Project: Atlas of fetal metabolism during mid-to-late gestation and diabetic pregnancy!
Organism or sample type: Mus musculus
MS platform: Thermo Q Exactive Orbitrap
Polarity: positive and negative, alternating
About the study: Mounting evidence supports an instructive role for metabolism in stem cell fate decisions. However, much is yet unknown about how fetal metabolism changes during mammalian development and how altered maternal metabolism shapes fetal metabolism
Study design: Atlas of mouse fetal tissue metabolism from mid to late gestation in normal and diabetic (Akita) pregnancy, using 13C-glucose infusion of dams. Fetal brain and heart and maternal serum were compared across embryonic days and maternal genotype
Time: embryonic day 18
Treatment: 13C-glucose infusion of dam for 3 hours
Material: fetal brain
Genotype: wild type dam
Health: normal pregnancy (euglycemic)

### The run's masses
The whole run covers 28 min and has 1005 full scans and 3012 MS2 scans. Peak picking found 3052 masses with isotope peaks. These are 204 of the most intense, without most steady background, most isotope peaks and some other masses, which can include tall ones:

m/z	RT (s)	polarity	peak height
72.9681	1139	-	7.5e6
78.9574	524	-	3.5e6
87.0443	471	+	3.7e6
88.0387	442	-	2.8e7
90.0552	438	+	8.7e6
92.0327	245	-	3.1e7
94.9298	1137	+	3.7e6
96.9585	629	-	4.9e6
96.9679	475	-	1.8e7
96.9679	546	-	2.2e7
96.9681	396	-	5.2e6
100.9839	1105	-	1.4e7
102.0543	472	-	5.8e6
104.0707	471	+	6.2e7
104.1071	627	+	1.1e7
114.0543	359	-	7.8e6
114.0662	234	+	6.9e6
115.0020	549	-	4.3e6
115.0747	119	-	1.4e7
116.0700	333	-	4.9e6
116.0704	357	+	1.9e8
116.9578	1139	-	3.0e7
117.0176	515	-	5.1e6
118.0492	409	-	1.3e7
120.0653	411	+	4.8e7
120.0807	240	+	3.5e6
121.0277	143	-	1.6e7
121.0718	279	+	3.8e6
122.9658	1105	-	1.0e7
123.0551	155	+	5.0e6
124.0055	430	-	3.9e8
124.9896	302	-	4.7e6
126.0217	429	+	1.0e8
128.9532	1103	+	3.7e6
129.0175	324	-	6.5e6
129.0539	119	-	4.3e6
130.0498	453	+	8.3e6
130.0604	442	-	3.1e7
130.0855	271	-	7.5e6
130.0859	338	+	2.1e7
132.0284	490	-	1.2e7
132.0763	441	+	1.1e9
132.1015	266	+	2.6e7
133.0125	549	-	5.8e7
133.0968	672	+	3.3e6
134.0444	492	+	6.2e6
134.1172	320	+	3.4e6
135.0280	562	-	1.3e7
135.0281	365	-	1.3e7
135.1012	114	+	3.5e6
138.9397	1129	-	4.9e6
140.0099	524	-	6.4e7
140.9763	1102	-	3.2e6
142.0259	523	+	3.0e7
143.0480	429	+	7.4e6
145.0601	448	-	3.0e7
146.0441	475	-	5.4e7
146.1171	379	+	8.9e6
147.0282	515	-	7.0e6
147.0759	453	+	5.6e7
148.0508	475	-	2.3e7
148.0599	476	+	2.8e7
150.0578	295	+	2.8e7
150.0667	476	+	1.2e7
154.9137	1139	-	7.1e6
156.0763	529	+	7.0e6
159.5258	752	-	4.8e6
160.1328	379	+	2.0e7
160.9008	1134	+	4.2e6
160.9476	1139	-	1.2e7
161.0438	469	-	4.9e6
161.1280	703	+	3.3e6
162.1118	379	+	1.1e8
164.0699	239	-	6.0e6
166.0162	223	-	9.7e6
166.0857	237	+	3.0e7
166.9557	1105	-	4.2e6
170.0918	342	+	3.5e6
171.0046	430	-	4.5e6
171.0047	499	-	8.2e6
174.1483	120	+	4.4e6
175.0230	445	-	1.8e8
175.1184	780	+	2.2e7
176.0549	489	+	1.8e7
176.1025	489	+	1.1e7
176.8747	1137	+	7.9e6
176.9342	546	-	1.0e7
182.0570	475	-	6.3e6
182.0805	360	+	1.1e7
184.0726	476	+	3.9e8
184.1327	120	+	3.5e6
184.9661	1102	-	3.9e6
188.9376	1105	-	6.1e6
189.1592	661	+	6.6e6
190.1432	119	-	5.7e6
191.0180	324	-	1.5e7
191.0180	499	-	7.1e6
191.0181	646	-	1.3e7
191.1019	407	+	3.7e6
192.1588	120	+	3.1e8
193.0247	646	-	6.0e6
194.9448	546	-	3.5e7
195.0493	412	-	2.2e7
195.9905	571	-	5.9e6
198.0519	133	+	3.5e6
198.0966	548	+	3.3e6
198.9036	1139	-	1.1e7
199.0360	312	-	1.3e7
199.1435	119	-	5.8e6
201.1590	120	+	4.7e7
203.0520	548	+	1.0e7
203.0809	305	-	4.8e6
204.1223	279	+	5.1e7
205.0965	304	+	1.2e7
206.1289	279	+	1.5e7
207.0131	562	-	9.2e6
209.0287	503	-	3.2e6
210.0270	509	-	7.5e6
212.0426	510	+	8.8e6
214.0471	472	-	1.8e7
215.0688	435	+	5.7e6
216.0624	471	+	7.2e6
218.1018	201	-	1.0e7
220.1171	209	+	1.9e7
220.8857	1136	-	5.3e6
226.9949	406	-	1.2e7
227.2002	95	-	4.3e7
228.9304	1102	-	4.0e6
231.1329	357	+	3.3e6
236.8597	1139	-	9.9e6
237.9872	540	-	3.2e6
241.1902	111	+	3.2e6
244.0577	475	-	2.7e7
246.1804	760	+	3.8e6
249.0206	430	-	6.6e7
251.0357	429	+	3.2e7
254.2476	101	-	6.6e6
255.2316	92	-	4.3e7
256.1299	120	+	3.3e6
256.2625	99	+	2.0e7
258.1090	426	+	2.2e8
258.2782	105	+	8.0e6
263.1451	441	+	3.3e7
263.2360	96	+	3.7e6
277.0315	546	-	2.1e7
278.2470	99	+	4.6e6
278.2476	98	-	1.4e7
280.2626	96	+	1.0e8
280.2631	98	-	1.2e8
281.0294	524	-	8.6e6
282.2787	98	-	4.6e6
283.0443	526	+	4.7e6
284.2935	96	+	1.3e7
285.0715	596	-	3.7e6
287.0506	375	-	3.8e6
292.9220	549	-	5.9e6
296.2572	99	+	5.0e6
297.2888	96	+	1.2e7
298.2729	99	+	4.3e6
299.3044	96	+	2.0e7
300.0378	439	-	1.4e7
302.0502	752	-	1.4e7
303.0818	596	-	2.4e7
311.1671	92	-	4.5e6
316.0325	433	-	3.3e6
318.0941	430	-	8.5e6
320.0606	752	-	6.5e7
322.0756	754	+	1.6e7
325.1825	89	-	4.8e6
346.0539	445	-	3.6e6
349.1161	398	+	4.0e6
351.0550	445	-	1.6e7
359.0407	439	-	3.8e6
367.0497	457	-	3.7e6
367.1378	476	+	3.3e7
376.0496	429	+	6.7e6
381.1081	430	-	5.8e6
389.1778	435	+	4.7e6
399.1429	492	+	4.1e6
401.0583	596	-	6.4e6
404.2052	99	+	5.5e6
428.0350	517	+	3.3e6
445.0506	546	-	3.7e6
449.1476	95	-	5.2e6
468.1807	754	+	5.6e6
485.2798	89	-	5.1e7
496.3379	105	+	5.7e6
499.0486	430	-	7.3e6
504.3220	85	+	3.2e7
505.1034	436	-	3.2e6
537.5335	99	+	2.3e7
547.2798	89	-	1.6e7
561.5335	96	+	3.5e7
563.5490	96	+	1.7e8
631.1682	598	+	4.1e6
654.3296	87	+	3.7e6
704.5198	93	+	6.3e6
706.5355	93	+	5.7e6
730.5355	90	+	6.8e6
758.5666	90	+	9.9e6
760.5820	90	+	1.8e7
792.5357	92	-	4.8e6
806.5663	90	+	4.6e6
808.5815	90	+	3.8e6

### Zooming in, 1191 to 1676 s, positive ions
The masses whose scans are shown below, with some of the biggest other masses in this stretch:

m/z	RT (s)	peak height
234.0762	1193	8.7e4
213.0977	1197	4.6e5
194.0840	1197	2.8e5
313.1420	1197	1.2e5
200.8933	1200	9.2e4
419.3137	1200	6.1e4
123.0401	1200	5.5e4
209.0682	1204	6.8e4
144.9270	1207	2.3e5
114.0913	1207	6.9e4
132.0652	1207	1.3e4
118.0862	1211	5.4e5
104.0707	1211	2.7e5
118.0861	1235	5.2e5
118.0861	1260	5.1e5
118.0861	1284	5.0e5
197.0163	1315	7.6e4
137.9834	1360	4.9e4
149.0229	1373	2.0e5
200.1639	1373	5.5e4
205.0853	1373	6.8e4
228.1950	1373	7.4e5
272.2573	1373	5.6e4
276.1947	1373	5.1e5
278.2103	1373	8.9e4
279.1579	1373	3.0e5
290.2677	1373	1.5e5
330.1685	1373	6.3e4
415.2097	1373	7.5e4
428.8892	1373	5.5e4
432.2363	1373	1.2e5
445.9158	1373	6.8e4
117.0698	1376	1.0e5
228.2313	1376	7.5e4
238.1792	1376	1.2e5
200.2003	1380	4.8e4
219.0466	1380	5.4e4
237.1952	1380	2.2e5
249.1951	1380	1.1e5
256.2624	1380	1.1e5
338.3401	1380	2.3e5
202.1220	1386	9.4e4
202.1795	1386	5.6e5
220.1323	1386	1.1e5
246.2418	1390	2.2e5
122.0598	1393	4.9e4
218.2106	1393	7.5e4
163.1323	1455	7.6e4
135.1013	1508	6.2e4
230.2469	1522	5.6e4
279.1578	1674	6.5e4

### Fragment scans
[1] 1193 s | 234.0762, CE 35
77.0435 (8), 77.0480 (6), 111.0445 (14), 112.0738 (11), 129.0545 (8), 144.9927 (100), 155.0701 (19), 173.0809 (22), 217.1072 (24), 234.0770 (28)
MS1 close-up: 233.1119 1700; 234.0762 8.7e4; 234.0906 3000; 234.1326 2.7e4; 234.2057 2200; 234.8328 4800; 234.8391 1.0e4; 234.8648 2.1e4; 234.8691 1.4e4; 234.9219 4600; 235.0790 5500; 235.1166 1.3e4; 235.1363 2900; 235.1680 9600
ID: [M+Na]+ of C7H17NO4S; best candidate, uncertain: C[N+](C)(CCO)CCCS(=O)(=O)[O-].
Possible structures for C7H17NO4S [M+Na]+ (probability):
  C[N+](C)(CCO)CCCS(=O)(=O)[O-] 0.58
  none of these 0.42
Annotated peaks:
  234.0770: precursor
  144.9927: C3H6NaO3S+ (loss of C4H11NO)
  129.0545: C6H9O3+
  112.0738: C4H11NNaO+
  111.0445: C6H7O2+

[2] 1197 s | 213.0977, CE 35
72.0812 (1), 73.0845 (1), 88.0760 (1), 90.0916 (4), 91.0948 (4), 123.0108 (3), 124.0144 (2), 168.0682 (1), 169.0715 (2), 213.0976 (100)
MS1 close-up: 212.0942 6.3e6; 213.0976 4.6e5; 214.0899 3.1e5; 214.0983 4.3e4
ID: The ion is C7H18NO4S+. The selected precursor is its M+1 isotope peak.

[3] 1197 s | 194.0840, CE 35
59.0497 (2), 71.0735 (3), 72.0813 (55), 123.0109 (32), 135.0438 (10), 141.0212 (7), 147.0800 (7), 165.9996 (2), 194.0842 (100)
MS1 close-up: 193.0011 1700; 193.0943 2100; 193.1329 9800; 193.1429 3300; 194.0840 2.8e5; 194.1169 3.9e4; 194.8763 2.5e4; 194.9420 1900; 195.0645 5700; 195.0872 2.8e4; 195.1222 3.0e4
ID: Tentative composition C7H16NO3S+.
Annotated peaks:
  194.0842: precursor
  123.0109: C3H7O3S+ (loss of C4H9N)
  72.0813: C4H10N+

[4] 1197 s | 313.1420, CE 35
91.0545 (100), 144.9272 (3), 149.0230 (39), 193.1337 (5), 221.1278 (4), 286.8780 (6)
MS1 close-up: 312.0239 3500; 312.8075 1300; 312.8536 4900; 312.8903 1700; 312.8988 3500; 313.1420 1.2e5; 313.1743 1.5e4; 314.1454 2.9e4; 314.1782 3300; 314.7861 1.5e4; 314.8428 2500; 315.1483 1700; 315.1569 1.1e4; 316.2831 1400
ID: [M+H]+ of C19H20O4; probably Benzyl butyl phthalate, CCCCOC(=O)c1ccccc1C(=O)OCc1ccccc1 or a near isomer.
Annotated peaks:
  149.0230: C8H5O3+
  91.0545: C7H7+

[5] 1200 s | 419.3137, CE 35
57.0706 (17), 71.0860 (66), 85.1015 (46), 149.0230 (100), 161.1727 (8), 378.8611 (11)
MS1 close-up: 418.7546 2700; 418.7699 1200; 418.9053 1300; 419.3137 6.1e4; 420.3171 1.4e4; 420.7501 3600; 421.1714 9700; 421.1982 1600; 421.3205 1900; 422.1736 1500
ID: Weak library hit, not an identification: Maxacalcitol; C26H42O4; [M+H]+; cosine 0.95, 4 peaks. Formula candidates: C26H43O4+, score 0.87. Assuming C26H43O4+: fragment formulas: 149.0230 C8H5O3+, 85.1015 C6H13+, 71.0860 C5H11+, 57.0706 C4H9+.

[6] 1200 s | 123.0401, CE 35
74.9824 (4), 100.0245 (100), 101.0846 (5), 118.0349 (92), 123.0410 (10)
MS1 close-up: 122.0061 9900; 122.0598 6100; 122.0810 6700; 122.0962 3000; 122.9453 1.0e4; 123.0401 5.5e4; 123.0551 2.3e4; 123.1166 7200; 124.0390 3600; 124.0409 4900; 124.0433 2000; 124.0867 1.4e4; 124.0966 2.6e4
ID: Reads as magnesium adduct ion (MgC4H7N2O+). This scan alone may not settle the call.

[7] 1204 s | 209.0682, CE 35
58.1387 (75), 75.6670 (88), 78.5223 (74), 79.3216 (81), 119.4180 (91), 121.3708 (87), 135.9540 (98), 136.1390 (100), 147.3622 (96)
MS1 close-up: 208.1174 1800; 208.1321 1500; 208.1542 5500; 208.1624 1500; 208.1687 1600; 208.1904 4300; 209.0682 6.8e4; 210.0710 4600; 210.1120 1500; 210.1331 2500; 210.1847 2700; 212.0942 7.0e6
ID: The ion is C8H14KN2O2+. Another ion of the same compound would help confirm this. Some main peaks are unassigned, so the spectrum may be mixed.

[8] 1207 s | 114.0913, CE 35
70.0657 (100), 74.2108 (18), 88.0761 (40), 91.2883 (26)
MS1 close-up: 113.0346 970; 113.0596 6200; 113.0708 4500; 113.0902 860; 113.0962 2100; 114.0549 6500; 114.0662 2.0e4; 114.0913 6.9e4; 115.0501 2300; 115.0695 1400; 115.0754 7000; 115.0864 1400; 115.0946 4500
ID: Ion C6H12NO+, likely [M+H]+ of C6H11NO; structure open.
Possible structures for C6H13NO2 [M+H-H2O]+ (probability):
  4-(2-Hydroxyethyl)morpholine, OCCN1CCOCC1 0.16
  none of these 0.84
Annotated peaks:
  88.0761: C4H10NO+ (loss of C2H2)
  70.0657: C4H8N+ (loss of C2H4O)

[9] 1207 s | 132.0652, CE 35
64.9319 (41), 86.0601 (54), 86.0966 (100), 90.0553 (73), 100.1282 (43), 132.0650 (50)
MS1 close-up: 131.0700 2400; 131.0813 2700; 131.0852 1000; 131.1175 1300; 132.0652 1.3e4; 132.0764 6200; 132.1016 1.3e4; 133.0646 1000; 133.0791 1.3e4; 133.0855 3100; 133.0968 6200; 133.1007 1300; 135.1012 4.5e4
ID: Ion C5H10NO3+, likely [M+H]+ of C5H9NO3; structure open. Some main peaks are unassigned, so the spectrum may be mixed. The spectrum may be mixed.

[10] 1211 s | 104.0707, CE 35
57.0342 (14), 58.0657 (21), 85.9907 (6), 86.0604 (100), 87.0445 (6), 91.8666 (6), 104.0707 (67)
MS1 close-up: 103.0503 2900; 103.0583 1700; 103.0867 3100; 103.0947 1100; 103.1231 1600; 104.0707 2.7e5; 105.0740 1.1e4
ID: [M+H]+ of C4H9NO2; best candidate, uncertain: 3-aminoisobutanoic acid, CC(CN)C(=O)O.
Possible structures for C4H9NO2 [M+H]+ (probability):
  3-aminoisobutanoic acid, CC(CN)C(=O)O 0.62
  none of these 0.38
Annotated peaks:
  104.0707: precursor
  87.0445: C4H7O2+ (loss of NH3)
  86.0604: C4H8NO+ (loss of H2O)
  58.0657: C3H8N+ (loss of CH2O2)
  57.0342: C3H5O+ (loss of CH5NO)

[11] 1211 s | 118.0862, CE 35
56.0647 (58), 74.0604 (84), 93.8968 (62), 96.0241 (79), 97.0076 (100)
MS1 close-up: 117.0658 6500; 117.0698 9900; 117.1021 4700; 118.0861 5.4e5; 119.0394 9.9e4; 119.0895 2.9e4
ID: Tentative composition C5H12NO2+. Some main peaks are unassigned, so the spectrum may be mixed.

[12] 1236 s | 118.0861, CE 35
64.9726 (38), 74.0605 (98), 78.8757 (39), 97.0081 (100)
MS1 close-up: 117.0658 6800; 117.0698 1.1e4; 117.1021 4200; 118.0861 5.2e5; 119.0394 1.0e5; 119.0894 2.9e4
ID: The ion is C5H12NO2+. Some main peaks are unassigned, so the spectrum may be mixed.

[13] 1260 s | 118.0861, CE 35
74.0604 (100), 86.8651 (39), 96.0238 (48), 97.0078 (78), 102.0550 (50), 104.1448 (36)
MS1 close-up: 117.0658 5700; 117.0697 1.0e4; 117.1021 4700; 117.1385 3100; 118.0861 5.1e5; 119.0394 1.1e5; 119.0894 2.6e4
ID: Tentative composition C5H12NO2+. Some main peaks are unassigned, so the spectrum may be mixed.

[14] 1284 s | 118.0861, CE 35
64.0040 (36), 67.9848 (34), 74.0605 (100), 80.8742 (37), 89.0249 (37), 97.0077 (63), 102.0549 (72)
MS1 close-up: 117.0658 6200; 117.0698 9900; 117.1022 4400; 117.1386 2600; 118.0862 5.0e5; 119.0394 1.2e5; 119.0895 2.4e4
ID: The ion is C5H12NO2+. This scan alone may not settle the call. Some main peaks are unassigned, so the spectrum may be mixed.

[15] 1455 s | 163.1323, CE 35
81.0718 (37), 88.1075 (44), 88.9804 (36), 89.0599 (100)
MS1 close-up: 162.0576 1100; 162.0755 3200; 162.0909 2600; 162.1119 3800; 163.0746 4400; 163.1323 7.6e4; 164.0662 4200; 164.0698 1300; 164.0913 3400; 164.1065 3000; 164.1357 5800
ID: The ion is C8H19O3+. Some main peaks are unassigned, so the spectrum may be mixed.

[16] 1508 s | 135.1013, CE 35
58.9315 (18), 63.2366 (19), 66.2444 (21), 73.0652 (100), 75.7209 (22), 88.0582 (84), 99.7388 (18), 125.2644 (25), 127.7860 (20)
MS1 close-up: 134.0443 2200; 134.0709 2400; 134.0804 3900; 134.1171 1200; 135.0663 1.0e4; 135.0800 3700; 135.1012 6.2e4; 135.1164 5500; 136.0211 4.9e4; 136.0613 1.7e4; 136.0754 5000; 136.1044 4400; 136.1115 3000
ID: Ion C6H15O3+, likely [M+H]+ of C6H14O3; structure open. Some main peaks are unassigned, so the spectrum may be mixed.

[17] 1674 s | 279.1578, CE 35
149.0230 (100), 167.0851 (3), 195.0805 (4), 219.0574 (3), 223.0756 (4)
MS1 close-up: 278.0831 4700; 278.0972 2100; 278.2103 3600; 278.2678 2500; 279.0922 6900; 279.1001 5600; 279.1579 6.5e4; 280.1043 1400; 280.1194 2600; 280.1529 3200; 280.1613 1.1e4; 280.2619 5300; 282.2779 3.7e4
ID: Ion C16H23O4+, likely [M+H]+ of C16H22O4; structure open. Likely class: Benzene and substituted derivatives.
Annotated peaks:
  149.0230: C8H5O3+

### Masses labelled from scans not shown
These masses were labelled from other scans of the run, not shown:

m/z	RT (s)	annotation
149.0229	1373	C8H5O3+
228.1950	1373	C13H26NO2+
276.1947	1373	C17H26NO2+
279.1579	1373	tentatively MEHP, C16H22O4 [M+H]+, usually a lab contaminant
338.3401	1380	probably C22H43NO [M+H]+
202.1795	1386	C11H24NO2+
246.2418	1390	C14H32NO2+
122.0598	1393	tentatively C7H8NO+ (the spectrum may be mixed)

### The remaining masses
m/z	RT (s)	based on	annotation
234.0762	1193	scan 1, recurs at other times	tentatively C[N+](C)(CCO)CCCS(=O)(=O)[O-], C7H17NO4S [M+Na]+, usually a lab contaminant (perhaps background, or a peak's tail)
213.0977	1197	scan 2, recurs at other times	perhaps an isotope peak of C7H18NO4S+ (perhaps background, or a peak's tail)
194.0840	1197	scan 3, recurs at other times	tentatively C7H16NO3S+ (perhaps background, or a peak's tail)
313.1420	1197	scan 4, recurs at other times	likely Benzyl butyl phthalate or an isomer, C19H20O4 [M+H]+, usually a lab contaminant (perhaps background, or a peak's tail)
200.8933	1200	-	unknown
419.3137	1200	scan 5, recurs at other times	unknown (perhaps background, or a peak's tail)
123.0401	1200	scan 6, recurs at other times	probably a magnesium adduct ion (perhaps background, or a peak's tail)
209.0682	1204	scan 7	probably C8H14KN2O2+ (the spectrum may be mixed)
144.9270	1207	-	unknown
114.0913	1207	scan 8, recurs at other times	probably C6H11NO [M+H]+ (perhaps background, or a peak's tail)
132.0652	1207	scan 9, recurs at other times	probably C5H9NO3 [M+H]+ (the spectrum may be mixed) (perhaps background, or a peak's tail)
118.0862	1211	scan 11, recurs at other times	tentatively C5H12NO2+ (the spectrum may be mixed) (perhaps background, or a peak's tail)
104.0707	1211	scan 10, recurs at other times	tentatively 3-aminoisobutanoic acid, C4H9NO2 [M+H]+ (perhaps background, or a peak's tail)
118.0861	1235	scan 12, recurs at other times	probably C5H12NO2+ (the spectrum may be mixed) (perhaps background, or a peak's tail)
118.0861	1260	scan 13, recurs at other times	tentatively C5H12NO2+ (the spectrum may be mixed) (perhaps background, or a peak's tail)
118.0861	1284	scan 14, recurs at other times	probably C5H12NO2+ (the spectrum may be mixed) (perhaps background, or a peak's tail)
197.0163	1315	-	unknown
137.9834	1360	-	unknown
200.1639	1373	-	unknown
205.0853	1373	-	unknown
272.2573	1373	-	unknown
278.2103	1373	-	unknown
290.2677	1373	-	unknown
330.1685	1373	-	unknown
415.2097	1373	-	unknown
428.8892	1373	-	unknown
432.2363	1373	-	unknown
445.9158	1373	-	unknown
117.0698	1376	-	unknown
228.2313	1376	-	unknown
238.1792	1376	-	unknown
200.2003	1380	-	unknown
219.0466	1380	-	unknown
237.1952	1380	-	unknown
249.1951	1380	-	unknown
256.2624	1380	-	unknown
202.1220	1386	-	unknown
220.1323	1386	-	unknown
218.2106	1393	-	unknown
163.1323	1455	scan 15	probably C8H19O3+ (the spectrum may be mixed)
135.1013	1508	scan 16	probably C6H14O3 [M+H]+ (the spectrum may be mixed)
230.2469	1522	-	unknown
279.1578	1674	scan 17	probably C16H22O4 [M+H]+